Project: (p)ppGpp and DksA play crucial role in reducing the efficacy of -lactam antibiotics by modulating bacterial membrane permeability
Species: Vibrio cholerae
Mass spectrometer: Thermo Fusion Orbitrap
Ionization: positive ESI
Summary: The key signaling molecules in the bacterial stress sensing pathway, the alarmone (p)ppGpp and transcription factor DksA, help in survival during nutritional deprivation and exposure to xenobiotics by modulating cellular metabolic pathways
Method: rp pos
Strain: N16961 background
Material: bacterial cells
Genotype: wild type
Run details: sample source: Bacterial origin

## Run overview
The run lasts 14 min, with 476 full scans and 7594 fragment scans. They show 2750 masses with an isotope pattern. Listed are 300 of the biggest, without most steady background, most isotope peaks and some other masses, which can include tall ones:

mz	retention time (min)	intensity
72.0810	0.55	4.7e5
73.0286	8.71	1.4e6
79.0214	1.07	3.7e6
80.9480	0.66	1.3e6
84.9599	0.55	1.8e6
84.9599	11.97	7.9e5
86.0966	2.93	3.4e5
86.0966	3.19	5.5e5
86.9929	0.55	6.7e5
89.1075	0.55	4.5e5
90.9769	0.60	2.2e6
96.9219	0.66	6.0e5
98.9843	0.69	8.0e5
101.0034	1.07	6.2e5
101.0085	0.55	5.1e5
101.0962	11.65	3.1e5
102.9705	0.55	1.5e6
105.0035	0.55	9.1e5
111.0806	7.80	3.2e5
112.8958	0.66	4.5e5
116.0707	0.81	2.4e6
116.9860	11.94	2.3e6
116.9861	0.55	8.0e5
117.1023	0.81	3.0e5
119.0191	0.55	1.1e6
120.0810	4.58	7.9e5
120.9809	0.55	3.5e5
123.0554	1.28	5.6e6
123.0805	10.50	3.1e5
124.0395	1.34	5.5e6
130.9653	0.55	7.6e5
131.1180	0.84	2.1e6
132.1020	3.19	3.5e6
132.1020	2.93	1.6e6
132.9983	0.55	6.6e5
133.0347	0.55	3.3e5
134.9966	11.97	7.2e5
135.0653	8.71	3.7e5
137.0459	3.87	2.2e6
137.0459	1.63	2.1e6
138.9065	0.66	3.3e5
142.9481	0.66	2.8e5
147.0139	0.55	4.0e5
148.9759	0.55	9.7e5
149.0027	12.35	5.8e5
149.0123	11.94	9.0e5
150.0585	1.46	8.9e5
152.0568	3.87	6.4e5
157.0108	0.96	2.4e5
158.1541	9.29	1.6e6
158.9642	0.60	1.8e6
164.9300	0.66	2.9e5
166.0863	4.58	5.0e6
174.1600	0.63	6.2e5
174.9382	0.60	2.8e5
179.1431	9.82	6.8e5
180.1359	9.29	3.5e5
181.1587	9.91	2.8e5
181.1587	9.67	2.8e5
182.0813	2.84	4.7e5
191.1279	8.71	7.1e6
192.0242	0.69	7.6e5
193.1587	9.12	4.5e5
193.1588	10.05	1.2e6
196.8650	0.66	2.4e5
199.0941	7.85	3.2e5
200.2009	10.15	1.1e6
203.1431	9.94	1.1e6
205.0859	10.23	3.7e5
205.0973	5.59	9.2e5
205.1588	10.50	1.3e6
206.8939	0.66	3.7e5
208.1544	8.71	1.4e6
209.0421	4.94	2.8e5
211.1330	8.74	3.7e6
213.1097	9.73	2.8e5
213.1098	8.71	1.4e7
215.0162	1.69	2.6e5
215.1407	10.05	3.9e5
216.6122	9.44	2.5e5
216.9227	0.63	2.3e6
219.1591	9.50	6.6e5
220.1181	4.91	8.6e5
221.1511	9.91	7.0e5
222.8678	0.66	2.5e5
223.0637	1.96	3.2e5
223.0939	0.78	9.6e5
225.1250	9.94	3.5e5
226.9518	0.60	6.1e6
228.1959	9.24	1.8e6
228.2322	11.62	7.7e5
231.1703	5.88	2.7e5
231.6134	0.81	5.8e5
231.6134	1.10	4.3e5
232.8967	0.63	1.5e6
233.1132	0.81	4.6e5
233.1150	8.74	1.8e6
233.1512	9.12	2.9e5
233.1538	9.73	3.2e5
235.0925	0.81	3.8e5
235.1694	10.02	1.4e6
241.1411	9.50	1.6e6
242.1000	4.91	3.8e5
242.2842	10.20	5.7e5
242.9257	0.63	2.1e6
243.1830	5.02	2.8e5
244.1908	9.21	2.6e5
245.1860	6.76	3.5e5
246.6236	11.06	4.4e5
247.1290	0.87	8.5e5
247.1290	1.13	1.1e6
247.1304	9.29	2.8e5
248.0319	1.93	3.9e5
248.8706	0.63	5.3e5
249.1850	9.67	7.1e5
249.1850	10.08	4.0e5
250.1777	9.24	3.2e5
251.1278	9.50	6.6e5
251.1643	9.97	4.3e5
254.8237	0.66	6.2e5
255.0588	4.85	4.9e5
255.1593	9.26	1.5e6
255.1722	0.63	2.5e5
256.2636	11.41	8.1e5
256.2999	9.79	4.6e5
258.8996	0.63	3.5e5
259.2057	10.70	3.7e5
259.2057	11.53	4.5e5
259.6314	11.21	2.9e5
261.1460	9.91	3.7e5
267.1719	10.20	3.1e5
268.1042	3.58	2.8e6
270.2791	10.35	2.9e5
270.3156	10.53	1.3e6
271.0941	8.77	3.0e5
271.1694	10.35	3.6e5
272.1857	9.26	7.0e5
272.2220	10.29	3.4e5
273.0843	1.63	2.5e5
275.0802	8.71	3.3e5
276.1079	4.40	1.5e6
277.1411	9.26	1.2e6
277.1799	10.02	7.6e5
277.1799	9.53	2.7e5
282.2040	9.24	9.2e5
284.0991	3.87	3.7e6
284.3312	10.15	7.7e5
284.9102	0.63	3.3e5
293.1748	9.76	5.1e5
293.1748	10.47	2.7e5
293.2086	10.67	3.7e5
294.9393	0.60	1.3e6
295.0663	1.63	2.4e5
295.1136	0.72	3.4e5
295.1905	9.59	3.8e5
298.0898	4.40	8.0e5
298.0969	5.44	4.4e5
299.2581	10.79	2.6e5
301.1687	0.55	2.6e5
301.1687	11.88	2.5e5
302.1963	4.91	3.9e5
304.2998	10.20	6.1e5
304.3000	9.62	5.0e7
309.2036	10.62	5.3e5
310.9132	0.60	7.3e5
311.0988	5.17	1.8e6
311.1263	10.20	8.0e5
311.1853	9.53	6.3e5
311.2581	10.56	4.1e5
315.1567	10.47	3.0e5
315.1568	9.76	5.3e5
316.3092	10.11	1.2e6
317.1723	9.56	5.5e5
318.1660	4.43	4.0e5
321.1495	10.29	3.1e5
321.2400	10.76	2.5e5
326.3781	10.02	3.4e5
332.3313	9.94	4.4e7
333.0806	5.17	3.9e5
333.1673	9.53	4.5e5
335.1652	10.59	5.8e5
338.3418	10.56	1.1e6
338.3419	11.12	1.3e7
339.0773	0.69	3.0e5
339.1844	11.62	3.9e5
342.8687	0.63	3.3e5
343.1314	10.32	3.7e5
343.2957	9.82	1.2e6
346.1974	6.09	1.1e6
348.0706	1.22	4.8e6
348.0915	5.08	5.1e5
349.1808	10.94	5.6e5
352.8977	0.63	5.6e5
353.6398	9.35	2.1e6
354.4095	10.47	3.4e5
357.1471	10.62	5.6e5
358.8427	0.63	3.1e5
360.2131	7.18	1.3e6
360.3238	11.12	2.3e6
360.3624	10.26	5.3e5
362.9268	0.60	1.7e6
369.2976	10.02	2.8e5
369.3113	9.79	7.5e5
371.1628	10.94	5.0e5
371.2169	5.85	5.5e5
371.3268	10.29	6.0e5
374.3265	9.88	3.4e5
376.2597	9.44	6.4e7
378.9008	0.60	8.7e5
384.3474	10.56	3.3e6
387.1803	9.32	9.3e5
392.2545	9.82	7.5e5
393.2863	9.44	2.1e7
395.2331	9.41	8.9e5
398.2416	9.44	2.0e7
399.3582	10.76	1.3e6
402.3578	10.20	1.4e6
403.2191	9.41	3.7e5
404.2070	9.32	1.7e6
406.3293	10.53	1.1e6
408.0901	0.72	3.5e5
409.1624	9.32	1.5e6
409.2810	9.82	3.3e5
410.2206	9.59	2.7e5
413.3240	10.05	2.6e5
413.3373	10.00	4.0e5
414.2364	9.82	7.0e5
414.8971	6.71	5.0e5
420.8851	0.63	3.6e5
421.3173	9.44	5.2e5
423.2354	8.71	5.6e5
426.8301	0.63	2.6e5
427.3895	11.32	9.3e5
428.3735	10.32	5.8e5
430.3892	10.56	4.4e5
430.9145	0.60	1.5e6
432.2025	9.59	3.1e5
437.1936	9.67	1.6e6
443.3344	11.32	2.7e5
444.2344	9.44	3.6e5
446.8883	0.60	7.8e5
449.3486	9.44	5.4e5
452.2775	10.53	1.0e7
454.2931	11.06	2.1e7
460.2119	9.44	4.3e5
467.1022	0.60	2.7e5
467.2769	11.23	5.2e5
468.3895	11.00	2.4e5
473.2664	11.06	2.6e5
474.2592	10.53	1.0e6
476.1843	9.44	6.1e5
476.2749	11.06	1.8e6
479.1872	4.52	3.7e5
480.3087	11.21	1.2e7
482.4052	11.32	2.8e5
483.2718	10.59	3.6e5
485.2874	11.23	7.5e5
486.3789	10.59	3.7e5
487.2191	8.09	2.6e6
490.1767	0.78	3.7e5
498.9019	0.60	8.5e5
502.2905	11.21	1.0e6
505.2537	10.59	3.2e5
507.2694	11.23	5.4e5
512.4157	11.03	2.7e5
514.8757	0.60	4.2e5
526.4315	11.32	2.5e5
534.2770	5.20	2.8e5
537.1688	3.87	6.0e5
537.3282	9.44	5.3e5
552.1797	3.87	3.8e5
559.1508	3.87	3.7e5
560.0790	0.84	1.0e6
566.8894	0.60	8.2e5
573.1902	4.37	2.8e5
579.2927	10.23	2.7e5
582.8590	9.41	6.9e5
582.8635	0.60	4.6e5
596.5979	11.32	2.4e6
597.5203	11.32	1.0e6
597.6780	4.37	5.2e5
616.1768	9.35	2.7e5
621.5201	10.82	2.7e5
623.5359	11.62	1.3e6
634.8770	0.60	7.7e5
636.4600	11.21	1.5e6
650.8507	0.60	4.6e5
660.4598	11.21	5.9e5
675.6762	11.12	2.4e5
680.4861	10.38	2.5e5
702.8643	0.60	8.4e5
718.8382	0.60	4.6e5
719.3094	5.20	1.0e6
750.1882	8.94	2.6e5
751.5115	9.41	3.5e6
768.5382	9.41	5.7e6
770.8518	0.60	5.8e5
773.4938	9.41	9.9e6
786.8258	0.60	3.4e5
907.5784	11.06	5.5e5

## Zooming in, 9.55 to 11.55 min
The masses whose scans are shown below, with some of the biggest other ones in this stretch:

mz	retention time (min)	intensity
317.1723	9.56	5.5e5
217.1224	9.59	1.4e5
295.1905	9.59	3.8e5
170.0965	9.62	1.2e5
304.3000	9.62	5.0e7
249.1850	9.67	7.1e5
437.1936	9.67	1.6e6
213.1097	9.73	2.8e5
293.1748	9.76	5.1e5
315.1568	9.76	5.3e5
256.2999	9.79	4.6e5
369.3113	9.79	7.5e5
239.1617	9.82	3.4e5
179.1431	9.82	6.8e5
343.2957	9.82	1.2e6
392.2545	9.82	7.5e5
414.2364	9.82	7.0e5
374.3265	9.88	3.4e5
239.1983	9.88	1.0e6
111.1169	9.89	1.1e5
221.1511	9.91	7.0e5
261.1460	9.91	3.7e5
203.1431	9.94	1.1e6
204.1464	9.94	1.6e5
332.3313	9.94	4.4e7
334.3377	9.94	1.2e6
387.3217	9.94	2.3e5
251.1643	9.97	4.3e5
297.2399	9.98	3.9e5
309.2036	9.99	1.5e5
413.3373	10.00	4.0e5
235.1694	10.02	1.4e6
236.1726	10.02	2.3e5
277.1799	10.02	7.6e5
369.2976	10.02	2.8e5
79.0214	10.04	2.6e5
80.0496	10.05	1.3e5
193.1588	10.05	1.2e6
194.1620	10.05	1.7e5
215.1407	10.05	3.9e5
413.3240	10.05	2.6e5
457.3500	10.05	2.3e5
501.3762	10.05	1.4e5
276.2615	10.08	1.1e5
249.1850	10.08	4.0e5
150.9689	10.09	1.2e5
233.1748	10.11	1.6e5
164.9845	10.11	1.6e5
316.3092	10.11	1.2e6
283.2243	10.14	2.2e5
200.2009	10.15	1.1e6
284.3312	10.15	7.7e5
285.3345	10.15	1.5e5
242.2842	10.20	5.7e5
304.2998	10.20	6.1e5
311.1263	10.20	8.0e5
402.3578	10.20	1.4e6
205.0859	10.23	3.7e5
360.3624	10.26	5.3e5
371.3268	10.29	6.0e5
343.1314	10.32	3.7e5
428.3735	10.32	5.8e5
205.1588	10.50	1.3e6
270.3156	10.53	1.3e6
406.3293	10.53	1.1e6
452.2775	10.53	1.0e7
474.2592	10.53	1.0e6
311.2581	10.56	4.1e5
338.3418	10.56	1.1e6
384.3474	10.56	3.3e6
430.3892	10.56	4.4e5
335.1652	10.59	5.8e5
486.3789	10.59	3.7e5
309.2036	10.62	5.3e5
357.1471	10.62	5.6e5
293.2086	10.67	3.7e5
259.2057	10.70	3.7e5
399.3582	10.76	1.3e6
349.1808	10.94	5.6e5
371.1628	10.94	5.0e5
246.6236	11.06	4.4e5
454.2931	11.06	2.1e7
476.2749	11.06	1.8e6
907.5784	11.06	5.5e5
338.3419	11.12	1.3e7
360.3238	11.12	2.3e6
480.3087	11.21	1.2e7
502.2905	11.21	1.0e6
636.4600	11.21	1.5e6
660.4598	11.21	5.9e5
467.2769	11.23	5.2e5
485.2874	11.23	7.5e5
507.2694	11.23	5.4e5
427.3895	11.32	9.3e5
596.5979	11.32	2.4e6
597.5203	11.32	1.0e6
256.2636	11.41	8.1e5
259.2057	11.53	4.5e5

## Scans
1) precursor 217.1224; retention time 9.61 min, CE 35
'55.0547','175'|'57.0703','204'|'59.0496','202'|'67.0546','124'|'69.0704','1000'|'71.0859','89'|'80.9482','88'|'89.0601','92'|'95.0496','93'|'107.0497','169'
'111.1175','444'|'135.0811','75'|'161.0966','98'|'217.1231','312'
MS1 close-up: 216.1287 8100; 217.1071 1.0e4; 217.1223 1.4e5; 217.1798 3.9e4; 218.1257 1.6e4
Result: Ion formula C14H17O2+; adduct and structure open. Estimated probability 0.91.
Peak formulas, by exact mass:
217.1231 precursor
161.0966 C11H13O+ (loss of C3H4O)
135.0811 C9H11O+ (loss of C5H6O)
107.0497 C7H7O+
95.0496 C6H7O+
71.0859 C5H11+
69.0704 C5H9+
67.0546 C5H7+
59.0496 C3H7O+
57.0703 C4H9+
55.0547 C4H7+

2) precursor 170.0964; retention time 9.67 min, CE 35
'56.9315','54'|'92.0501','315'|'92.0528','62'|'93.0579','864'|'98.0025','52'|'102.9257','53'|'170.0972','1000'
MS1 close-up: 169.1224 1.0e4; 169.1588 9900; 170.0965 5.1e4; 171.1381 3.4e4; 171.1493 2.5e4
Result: Ion formula C12H12N+; adduct and structure open. Estimated probability 1.00. Class: Benzene and substituted derivatives.
Peak formulas, by exact mass:
170.0972 precursor
93.0579 C6H7N+•
92.0501 C6H6N+ (loss of C6H6)

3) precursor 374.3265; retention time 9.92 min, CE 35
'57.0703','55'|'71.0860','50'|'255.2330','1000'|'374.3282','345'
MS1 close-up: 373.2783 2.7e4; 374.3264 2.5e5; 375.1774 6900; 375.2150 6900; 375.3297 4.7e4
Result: Tentative composition C21H44NO4+. Estimated probability 0.88.
Peak formulas, by exact mass:
374.3282 precursor
255.2330 C16H31O2+
71.0860 C5H11+
57.0703 C4H9+

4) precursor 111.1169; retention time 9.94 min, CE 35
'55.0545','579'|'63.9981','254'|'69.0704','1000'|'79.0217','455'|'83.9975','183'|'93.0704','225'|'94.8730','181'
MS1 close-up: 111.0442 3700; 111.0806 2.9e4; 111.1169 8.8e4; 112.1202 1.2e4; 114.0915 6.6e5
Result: C8H15+; most likely C8H16O as [M+H-H2O]+. No structure assigned. A better scan would help confirm this. Estimated probability 0.79.
Peak formulas, by exact mass:
69.0704 C5H9+ (loss of C3H6)
55.0545 C4H7+ (loss of C4H8)
Candidates for C8H16O [M+H-H2O]+, with the chance of each:
1-Octen-3-ol, C=CC(O)CCCCC, p=0.20
3-methylhept-1-en-3-ol, C=CC(C)(O)CCCC, p=0.04
other, p=0.76

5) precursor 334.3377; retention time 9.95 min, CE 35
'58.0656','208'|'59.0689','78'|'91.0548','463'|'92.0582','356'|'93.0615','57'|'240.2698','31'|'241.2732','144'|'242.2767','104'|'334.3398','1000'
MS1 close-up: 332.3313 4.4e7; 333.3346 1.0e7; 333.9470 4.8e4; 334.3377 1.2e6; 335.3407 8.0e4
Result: Small ions: 91.0548 C7H7+, 58.0656 C3H8N+. Often a marker: 91.0548 (benzyl or tropylium); isomers are possible.

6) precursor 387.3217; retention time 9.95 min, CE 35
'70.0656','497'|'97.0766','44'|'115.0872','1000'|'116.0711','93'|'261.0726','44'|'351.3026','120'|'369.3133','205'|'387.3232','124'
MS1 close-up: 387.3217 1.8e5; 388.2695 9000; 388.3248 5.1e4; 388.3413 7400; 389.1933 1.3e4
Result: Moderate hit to 3-hydroxyhexadecanoyl ornithine, CCCCCCCCCCCCCC(O)CC(=O)NC(CCCN)C(=O)O; C21H42N2O4 as [M+H]+. The formula is firmer than the structure. Chain isomers are possible.
Peak formulas, by exact mass:
387.3232 precursor
369.3133 C21H41N2O3+ (loss of H2O)
351.3026 C21H39N2O2+ (loss of 2 H2O)
116.0711 C5H10NO2+
115.0872 C5H11N2O+
70.0656 C4H8N+

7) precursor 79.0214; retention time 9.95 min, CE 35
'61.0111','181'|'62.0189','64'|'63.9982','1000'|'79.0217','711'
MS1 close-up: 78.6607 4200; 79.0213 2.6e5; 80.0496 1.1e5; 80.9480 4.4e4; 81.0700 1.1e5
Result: C2H6OS, seen as [M+H]+; assigned to Dimethyl sulfoxide, C[S+](C)[O-]. Estimated probability 0.90.
Peak formulas, by exact mass:
79.0217 precursor
61.0111 C2H5S+ (loss of H2O)
Candidates for C2H6OS [M+H]+, with the chance of each:
Dimethyl sulfoxide, C[S+](C)[O-], p=0.90
other, p=0.10

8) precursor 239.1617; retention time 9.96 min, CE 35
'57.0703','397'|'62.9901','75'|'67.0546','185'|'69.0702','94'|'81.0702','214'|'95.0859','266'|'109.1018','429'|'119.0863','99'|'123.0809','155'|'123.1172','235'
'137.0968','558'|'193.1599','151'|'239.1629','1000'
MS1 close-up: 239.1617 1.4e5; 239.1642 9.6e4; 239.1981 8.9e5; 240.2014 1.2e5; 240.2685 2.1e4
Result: Small ions: 69.0702 C5H9+, 57.0703 C4H9+. The spectrum may be mixed.

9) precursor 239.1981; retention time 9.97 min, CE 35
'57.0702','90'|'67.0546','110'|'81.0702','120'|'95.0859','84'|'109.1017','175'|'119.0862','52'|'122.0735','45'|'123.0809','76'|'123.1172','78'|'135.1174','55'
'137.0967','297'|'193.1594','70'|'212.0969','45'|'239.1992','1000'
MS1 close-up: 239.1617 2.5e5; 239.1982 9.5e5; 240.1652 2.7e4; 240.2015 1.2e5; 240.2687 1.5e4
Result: Tentative composition C13H28NaO2+. May be an in-source fragment.

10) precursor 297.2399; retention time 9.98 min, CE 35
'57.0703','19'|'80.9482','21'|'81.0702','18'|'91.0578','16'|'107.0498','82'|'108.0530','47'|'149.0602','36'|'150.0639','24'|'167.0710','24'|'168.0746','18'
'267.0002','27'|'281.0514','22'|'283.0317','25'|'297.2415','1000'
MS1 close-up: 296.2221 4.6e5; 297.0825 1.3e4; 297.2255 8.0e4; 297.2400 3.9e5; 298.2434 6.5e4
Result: Ion formula C16H34NaO3+; adduct and structure open. This ion alone may not settle the call.

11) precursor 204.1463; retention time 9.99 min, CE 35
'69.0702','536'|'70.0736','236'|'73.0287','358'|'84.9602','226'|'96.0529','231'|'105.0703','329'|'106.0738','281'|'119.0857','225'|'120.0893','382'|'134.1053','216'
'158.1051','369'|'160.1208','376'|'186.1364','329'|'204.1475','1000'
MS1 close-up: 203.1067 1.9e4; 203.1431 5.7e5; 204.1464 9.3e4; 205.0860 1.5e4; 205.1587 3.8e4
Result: Ion formula C14H19O+; adduct and structure open. The selected precursor is its M+1 isotope peak.

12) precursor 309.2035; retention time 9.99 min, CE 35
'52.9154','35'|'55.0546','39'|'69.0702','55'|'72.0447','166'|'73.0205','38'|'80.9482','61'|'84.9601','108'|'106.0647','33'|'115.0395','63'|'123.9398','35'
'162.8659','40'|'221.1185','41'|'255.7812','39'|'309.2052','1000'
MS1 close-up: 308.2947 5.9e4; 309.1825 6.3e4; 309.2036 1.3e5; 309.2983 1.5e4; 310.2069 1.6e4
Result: Small ions: 115.0395 C5H7O3+, 72.0447 C3H6NO+, 69.0702 C5H9+, 55.0546 C4H7+.

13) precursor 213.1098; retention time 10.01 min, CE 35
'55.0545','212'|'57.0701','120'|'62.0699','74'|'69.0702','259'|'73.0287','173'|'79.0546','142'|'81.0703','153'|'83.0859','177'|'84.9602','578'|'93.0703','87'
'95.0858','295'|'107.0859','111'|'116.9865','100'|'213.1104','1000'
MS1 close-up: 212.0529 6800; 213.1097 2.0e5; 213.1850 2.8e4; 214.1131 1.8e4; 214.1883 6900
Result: Tentative composition C9H18NaO4+. Estimated probability 0.60.
Peak formulas, by exact mass:
213.1104 precursor
107.0859 C8H11+
95.0858 C7H11+
93.0703 C7H9+
83.0859 C6H11+
81.0703 C6H9+
79.0546 C6H7+
73.0287 C3H5O2+
69.0702 C5H9+
57.0701 C4H9+
55.0545 C4H7+

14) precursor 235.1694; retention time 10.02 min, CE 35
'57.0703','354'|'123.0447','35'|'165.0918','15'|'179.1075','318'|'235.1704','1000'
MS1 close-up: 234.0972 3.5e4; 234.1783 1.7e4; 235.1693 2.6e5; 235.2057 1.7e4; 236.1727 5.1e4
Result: [M+H]+ of C15H22O2, probably 3,5-Ditert-butyl-4-hydroxybenzaldehyde, CC(C)(C)c1cc(C=O)cc(C(C)(C)C)c1O. Estimated probability 0.87.
Peak formulas, by exact mass:
235.1704 precursor
179.1075 C11H15O2+ from *c1cc(C=O)cc(C(C)(C)C)c1O
165.0918 C10H13O2+ (loss of C5H10)
123.0447 C7H7O2+
57.0703 C4H9+ from *C(C)(C)C
Candidates for C15H22O2 [M+H]+, with the chance of each:
3,5-Ditert-butyl-4-hydroxybenzaldehyde, CC(C)(C)c1cc(C=O)cc(C(C)(C)C)c1O, p=0.87
3,5-Di-tert-butylsalicylaldehyde, CC(C)(C)c1cc(C=O)c(O)c(C(C)(C)C)c1, p=0.06
other, p=0.07

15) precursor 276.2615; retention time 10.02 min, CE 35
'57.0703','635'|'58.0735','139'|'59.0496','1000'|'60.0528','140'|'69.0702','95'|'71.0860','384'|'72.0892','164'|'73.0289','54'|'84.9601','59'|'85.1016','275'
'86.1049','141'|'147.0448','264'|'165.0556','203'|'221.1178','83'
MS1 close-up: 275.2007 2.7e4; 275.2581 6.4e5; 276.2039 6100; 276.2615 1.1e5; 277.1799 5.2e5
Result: C16H35O3+; most likely C16H34O3 as [M+H]+. No structure assigned. The selected precursor is its M+1 isotope peak. Estimated probability 0.91.

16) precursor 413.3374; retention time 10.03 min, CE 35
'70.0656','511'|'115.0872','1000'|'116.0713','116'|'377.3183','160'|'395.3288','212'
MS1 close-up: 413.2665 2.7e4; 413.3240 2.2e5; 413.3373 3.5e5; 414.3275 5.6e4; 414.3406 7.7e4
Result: C23H45N2O4+; most likely C23H44N2O4 as [M+H]+. No structure assigned. Estimated probability 0.96.
Peak formulas, by exact mass:
395.3288 C23H43N2O3+ (loss of H2O)
377.3183 C23H41N2O2+ (loss of 2 H2O)
116.0713 C5H10NO2+
115.0872 C5H11N2O+
70.0656 C4H8N+

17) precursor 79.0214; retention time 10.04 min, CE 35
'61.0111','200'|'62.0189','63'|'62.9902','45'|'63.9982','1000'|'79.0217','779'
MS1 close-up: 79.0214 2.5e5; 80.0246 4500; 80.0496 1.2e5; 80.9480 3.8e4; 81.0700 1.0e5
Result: C2H6OS, seen as [M+H]+; assigned to Dimethyl sulfoxide, C[S+](C)[O-]. Estimated probability 0.91.
Peak formulas, by exact mass:
79.0217 precursor
62.9902 CH3OS+ (loss of CH4)
61.0111 C2H5S+ (loss of H2O)
Candidates for C2H6OS [M+H]+, with the chance of each:
Dimethyl sulfoxide, C[S+](C)[O-], p=0.91
other, p=0.09

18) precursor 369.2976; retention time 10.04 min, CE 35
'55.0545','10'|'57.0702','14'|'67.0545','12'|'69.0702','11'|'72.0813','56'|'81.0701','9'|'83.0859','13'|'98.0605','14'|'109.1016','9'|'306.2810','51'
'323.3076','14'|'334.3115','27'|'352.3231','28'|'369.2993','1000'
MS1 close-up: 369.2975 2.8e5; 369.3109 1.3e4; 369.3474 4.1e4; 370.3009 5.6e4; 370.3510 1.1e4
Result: Ion formula C20H42NaO4+; adduct and structure open. This ion alone may not settle the call.

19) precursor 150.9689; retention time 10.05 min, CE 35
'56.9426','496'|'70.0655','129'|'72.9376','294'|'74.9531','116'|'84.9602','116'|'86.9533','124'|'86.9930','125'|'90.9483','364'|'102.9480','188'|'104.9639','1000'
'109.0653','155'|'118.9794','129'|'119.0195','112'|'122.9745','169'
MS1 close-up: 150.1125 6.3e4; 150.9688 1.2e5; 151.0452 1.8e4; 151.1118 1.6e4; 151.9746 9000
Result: Reads as inorganic or metal-containing ion. Estimated probability 0.80.

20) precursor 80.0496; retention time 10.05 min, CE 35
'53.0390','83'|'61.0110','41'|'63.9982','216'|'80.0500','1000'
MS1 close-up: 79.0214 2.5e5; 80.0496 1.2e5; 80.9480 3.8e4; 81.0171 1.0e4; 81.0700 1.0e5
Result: Tentative composition C5H6N+.

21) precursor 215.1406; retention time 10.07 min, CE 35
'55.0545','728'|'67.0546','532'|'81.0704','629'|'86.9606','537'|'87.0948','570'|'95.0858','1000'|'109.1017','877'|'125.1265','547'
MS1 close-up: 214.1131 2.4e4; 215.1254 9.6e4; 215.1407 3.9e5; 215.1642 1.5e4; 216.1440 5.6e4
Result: Tentative composition C13H20NaO+. Estimated probability 0.62.
Peak formulas, by exact mass:
109.1017 C8H13+
95.0858 C7H11+
81.0704 C6H9+
67.0546 C5H7+
55.0545 C4H7+
Candidates for C13H20O [M+Na]+, with the chance of each:
Ionone, CC(=O)C=CC1C(C)=CCCC1(C)C, p=0.28
other, p=0.72

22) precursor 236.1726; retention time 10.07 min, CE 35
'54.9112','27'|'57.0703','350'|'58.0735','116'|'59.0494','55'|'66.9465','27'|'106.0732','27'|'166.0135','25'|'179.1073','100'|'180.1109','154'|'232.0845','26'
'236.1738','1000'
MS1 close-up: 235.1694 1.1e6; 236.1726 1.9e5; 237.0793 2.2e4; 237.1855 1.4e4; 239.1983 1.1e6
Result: [M+H]+ of C15H22O2, probably 3,5-Ditert-butyl-4-hydroxybenzaldehyde, CC(C)(C)c1cc(C=O)cc(C(C)(C)C)c1O. The selected precursor is its M+1 isotope peak. Estimated probability 0.82.

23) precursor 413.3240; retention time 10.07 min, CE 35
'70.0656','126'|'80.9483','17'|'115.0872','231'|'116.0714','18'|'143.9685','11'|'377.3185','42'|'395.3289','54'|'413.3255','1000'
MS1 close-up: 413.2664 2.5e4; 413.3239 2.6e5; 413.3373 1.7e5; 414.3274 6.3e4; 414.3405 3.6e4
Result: Small ions: 116.0714 C5H10NO2+, 115.0872 C5H11N2O+, 70.0656 C4H8N+. Often a marker: 70.0656 (proline immonium); isomers are possible.

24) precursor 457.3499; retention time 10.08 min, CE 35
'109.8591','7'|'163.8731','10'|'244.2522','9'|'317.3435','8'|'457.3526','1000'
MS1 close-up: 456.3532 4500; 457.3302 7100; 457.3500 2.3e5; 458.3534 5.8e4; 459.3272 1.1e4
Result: Ion formula C24H50NaO6+; adduct and structure open. This ion alone may not settle the call.

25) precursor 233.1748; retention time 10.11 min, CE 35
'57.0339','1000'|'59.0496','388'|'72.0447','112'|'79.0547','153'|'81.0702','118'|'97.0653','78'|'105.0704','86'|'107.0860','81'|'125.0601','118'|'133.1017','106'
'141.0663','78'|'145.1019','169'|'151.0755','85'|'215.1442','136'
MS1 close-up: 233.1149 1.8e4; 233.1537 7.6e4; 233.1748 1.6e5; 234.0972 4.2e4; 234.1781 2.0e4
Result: Tentative composition C12H25O4+. Estimated probability 0.89.
Peak formulas, by exact mass:
145.1019 C11H13+
133.1017 C10H13+
125.0601 C7H9O2+
107.0860 C8H11+
105.0704 C8H9+
97.0653 C6H9O+
81.0702 C6H9+
79.0547 C6H7+
59.0496 C3H7O+
57.0339 C3H5O+

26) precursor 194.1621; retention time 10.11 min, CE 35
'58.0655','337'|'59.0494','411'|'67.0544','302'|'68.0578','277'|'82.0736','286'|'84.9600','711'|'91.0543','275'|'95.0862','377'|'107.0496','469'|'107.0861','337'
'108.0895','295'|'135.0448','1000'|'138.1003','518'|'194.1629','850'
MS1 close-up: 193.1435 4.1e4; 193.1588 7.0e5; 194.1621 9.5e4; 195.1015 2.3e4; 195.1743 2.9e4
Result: Ion formula C13H21O+; adduct and structure open. The selected precursor is its M+1 isotope peak.

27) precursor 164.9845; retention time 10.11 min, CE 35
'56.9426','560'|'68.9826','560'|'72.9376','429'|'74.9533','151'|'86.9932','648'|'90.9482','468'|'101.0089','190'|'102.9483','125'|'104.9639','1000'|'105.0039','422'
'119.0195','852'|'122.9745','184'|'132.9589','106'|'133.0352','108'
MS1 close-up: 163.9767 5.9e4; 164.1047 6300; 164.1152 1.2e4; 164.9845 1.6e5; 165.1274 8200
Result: Reads as inorganic or metal-containing ion. Estimated probability 0.80.

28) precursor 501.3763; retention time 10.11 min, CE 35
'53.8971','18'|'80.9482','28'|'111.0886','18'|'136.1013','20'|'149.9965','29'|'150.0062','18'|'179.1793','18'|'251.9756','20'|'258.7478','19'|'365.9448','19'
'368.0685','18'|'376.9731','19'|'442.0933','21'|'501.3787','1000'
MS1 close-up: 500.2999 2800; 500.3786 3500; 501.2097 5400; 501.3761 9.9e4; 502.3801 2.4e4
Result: Ion formula C26H54NaO7+; adduct and structure open. This ion alone may not settle the call.

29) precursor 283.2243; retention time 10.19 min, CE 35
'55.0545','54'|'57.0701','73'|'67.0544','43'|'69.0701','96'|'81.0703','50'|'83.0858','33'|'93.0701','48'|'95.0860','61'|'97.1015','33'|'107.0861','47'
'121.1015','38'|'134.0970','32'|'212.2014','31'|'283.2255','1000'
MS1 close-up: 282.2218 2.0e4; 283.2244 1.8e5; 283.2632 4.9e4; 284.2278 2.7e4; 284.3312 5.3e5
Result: C15H32NaO3+; most likely C15H32O3 as [M+Na]+. No structure assigned. This ion alone may not settle the call. Estimated probability 0.90.
Peak formulas, by exact mass:
283.2255 precursor
121.1015 C9H13+
107.0861 C8H11+
97.1015 C7H13+
95.0860 C7H11+
93.0701 C7H9+
83.0858 C6H11+
81.0703 C6H9+
69.0701 C5H9+
67.0544 C5H7+
57.0701 C4H9+
55.0545 C4H7+

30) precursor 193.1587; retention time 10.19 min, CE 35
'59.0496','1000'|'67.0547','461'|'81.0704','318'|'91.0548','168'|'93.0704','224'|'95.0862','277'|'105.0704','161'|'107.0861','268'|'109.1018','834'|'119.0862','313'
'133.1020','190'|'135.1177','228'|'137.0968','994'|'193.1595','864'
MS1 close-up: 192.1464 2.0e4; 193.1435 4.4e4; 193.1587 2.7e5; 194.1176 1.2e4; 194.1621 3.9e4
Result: C13H21O+; most likely C13H20O as [M+H]+. No structure assigned. Estimated probability 0.73.
Peak formulas, by exact mass:
193.1595 precursor
137.0968 C9H13O+ (loss of C4H8)
135.1177 C10H15+ (loss of C3H6O)
133.1020 C10H13+ (loss of C3H8O)
119.0862 C9H11+ (loss of C4H10O)
109.1018 C8H13+ (loss of C5H8O)
107.0861 C8H11+ (loss of C5H10O)
105.0704 C8H9+ (loss of C5H12O)
95.0862 C7H11+ (loss of C6H10O)
93.0704 C7H9+
91.0548 C7H7+
81.0704 C6H9+
67.0547 C5H7+
59.0496 C3H7O+

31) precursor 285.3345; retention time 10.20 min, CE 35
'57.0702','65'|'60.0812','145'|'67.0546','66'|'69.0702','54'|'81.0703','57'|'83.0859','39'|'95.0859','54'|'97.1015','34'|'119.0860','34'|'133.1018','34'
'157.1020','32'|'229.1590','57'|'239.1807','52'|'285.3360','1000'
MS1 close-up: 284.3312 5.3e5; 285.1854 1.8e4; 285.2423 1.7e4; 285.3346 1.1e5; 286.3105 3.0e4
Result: Tentative composition C19H42N+. The selected precursor is its M+1 isotope peak.

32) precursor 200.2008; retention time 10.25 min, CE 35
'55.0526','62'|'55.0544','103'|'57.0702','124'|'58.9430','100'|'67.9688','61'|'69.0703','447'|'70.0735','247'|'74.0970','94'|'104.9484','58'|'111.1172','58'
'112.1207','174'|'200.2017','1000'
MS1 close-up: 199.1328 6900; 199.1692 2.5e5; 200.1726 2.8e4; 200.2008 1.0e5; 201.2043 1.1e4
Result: Ion formula C12H26NO+; adduct and structure open. Estimated probability 0.97.
Peak formulas, by exact mass:
200.2017 precursor
111.1172 C8H15+ (loss of C4H11NO)
74.0970 C4H12N+
69.0703 C5H9+
57.0702 C4H9+
55.0544 C4H7+

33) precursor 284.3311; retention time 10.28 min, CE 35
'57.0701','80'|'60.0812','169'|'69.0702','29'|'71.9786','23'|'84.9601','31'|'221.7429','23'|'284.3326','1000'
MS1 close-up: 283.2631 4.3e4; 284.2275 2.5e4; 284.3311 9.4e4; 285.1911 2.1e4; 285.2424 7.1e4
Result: Ion formula C19H42N+; adduct and structure open. Estimated probability 1.00.
Peak formulas, by exact mass:
284.3326 precursor
69.0702 C5H9+
60.0812 C3H10N+
57.0701 C4H9+

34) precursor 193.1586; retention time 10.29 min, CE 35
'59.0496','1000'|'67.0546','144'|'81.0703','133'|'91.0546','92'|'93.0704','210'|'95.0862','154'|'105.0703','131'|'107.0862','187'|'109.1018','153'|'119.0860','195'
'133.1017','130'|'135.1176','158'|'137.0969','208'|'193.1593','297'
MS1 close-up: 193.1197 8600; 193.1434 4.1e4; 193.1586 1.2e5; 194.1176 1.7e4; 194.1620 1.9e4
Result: C13H21O+; most likely C13H20O as [M+H]+. No structure assigned. Estimated probability 0.72.
Peak formulas, by exact mass:
193.1593 precursor
137.0969 C9H13O+ (loss of C4H8)
135.1176 C10H15+ (loss of C3H6O)
133.1017 C10H13+ (loss of C3H8O)
119.0860 C9H11+ (loss of C4H10O)
109.1018 C8H13+ (loss of C5H8O)
107.0862 C8H11+ (loss of C5H10O)
105.0703 C8H9+ (loss of C5H12O)
95.0862 C7H11+ (loss of C6H10O)
93.0704 C7H9+
91.0546 C7H7+
81.0703 C6H9+
67.0546 C5H7+
59.0496 C3H7O+

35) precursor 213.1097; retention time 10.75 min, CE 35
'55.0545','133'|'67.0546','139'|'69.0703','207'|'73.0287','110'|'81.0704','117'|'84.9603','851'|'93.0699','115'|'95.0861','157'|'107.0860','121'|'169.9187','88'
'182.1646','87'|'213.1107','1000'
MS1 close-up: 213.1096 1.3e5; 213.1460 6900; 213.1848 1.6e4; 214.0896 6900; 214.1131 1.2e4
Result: Tentative composition C9H18NaO4+. Estimated probability 0.60.
Peak formulas, by exact mass:
213.1107 precursor
107.0860 C8H11+
95.0861 C7H11+
93.0699 C7H9+
81.0704 C6H9+
73.0287 C3H5O2+
69.0703 C5H9+
67.0546 C5H7+
55.0545 C4H7+

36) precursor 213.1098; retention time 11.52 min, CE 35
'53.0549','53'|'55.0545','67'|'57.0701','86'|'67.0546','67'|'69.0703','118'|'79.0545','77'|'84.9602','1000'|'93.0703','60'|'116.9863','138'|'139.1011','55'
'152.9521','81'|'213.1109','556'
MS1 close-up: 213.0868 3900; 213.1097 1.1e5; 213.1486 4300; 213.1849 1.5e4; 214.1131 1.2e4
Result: Small ions: 69.0703 C5H9+, 57.0701 C4H9+, 55.0545 C4H7+.

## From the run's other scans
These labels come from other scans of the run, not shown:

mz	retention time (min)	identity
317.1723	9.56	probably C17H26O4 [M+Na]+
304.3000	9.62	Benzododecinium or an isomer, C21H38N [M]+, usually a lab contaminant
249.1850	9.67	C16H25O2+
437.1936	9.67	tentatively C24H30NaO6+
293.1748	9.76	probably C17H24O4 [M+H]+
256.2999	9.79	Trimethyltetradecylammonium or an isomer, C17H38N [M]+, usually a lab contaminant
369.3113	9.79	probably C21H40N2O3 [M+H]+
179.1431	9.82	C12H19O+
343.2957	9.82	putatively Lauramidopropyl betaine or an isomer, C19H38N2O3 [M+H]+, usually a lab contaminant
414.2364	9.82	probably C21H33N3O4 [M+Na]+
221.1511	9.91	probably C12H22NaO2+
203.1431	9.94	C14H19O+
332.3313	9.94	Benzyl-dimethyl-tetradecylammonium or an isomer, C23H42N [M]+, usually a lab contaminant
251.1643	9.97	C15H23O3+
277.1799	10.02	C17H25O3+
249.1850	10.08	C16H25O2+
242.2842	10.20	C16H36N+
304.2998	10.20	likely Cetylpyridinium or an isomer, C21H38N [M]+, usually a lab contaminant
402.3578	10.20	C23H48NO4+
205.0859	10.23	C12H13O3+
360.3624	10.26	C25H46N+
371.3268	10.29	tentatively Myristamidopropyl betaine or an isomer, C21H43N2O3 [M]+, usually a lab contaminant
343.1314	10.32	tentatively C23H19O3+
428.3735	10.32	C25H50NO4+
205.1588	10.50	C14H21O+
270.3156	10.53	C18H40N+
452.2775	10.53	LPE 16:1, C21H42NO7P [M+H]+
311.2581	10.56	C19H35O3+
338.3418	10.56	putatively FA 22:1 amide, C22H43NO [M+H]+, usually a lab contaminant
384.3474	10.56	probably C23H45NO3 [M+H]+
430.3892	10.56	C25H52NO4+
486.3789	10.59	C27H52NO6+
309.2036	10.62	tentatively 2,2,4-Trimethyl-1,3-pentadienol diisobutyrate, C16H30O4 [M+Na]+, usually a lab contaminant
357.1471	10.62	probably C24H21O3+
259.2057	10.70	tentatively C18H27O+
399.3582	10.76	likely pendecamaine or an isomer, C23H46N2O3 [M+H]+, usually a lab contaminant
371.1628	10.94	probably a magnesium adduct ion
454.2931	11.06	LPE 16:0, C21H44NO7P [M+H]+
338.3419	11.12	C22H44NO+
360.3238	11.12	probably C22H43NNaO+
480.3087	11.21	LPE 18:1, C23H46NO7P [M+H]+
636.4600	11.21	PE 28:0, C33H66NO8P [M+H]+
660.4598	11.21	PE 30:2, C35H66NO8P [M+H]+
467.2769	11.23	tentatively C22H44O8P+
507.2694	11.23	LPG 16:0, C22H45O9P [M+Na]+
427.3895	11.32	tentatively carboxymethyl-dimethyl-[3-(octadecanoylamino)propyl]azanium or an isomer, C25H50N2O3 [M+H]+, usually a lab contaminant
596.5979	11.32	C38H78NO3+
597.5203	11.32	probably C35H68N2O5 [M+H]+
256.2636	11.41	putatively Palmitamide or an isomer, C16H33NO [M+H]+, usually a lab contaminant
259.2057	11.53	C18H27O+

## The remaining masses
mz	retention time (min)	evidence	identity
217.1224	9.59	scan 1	C14H17O2+
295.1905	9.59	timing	probably [M+H]+ of the molecule that gives 317.1723 (C17H26O4)
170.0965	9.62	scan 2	C12H12N+
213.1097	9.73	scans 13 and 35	tentatively C9H18NaO4+
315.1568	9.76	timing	probably [M+Na]+ of the molecule that gives 293.1748 (C17H24O4)
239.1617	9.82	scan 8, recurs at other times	no label (perhaps background, or a peak's tail)
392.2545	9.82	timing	probably [M+H]+ of the molecule that gives 414.2364 (C21H33N3O4)
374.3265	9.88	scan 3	tentatively C21H44NO4+
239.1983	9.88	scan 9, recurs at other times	tentatively C13H28NaO2+ (perhaps background, or a peak's tail)
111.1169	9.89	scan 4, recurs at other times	probably C8H16O [M+H-H2O]+ (perhaps background, or a peak's tail)
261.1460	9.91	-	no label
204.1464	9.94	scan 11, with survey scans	probably an isotope peak of 203.1431
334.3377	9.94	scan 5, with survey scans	probably an isotope peak of 332.3313
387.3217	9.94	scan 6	tentatively 3-hydroxyhexadecanoyl ornithine or an isomer, C21H42N2O4 [M+H]+
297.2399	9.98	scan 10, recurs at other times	probably C16H34NaO3+ (perhaps background, or a peak's tail)
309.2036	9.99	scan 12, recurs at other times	no label (perhaps background, or a peak's tail)
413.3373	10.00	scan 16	probably C23H44N2O4 [M+H]+
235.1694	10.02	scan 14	likely 3,5-Ditert-butyl-4-hydroxybenzaldehyde, C15H22O2 [M+H]+, usually a lab contaminant
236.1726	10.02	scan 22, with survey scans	probably an isotope peak of 235.1694
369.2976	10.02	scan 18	probably C20H42NaO4+, in a PEG-type series, so probably a contaminant
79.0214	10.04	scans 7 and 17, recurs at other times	Dimethyl sulfoxide, C2H6OS [M+H]+, usually a lab contaminant (perhaps background, or a peak's tail)
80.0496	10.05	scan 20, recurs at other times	tentatively C5H6N+ (perhaps background, or a peak's tail)
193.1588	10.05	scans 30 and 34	probably C13H20O [M+H]+
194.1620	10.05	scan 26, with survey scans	probably an isotope peak of 193.1588
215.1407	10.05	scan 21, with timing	probably [M+Na]+ of the molecule that gives 193.1588 (C13H20O)
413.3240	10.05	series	probably an ethoxylated polymer, one of a series 44.026 Da apart in neutral mass
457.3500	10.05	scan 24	probably C24H50NaO6+, in a PEG-type series, so probably a contaminant
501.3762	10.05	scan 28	probably C26H54NaO7+, in a PEG-type series, so probably a contaminant
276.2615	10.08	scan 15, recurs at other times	perhaps an isotope peak of C16H35O3+ (perhaps background, or a peak's tail)
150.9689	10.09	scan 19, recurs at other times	probably an inorganic or metal-containing ion (perhaps background, or a peak's tail)
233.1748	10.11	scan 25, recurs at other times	tentatively C12H25O4+ (perhaps background, or a peak's tail)
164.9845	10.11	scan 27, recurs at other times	probably an inorganic or metal-containing ion (perhaps background, or a peak's tail)
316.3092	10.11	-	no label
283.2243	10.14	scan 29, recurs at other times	probably C15H32O3 [M+Na]+ (perhaps background, or a peak's tail)
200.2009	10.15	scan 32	C12H26NO+
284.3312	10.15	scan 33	C19H42N+
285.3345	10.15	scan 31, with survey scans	probably an isotope peak of 284.3312
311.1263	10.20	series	probably an ethoxylated polymer, one of a series 44.026 Da apart in neutral mass
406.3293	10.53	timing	probably [M+Na]+ of the molecule that gives 384.3474 (C23H45NO3)
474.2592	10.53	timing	probably [M+Na]+ of the molecule that gives 452.2775 (LPE 16:1)
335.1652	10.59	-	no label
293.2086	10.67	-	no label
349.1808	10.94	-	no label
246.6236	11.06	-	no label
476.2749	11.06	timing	probably [M+Na]+ of the molecule that gives 454.2931 (LPE 16:0)
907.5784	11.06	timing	probably [2M+H]+ of the molecule that gives 454.2931 (LPE 16:0)
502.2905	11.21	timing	probably [M+Na]+ of the molecule that gives 480.3087 (LPE 18:1)
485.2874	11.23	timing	probably [M+H]+ of the molecule that gives 507.2694 (LPG 16:0)

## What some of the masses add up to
- At 9.56 min, 2 masses probably come from one molecule, C17H26O4: 317.1723 [M+Na]+ and 295.1905 [M+H]+.
- At 9.76 min, 2 masses probably come from one molecule, C17H24O4: 293.1748 [M+H]+ and 315.1568 [M+Na]+.
- At 9.82 min, 2 masses probably come from one molecule, C21H33N3O4: 414.2364 [M+Na]+ and 392.2545 [M+H]+.
- At 10.05 min, 2 masses probably come from one molecule, C13H20O: 193.1588 [M+H]+ and 215.1407 [M+Na]+.
- At 10.53 min, 2 masses probably come from one molecule, LPE 16:1 (C21H42NO7P): 452.2775 [M+H]+ and 474.2592 [M+Na]+.
- At 10.56 min, 2 masses probably come from one molecule, C23H45NO3: 384.3474 [M+H]+ and 406.3293 [M+Na]+.
- At 11.06 min, 3 masses probably come from one molecule, LPE 16:0 (C21H44NO7P): 454.2931 [M+H]+, 476.2749 [M+Na]+ and 907.5784 [2M+H]+.
- At 11.21 min, 2 masses probably come from one molecule, LPE 18:1 (C23H46NO7P): 480.3087 [M+H]+ and 502.2905 [M+Na]+.
- At 11.23 min, 2 masses probably come from one molecule, LPG 16:0 (C22H45O9P): 507.2694 [M+Na]+ and 485.2874 [M+H]+.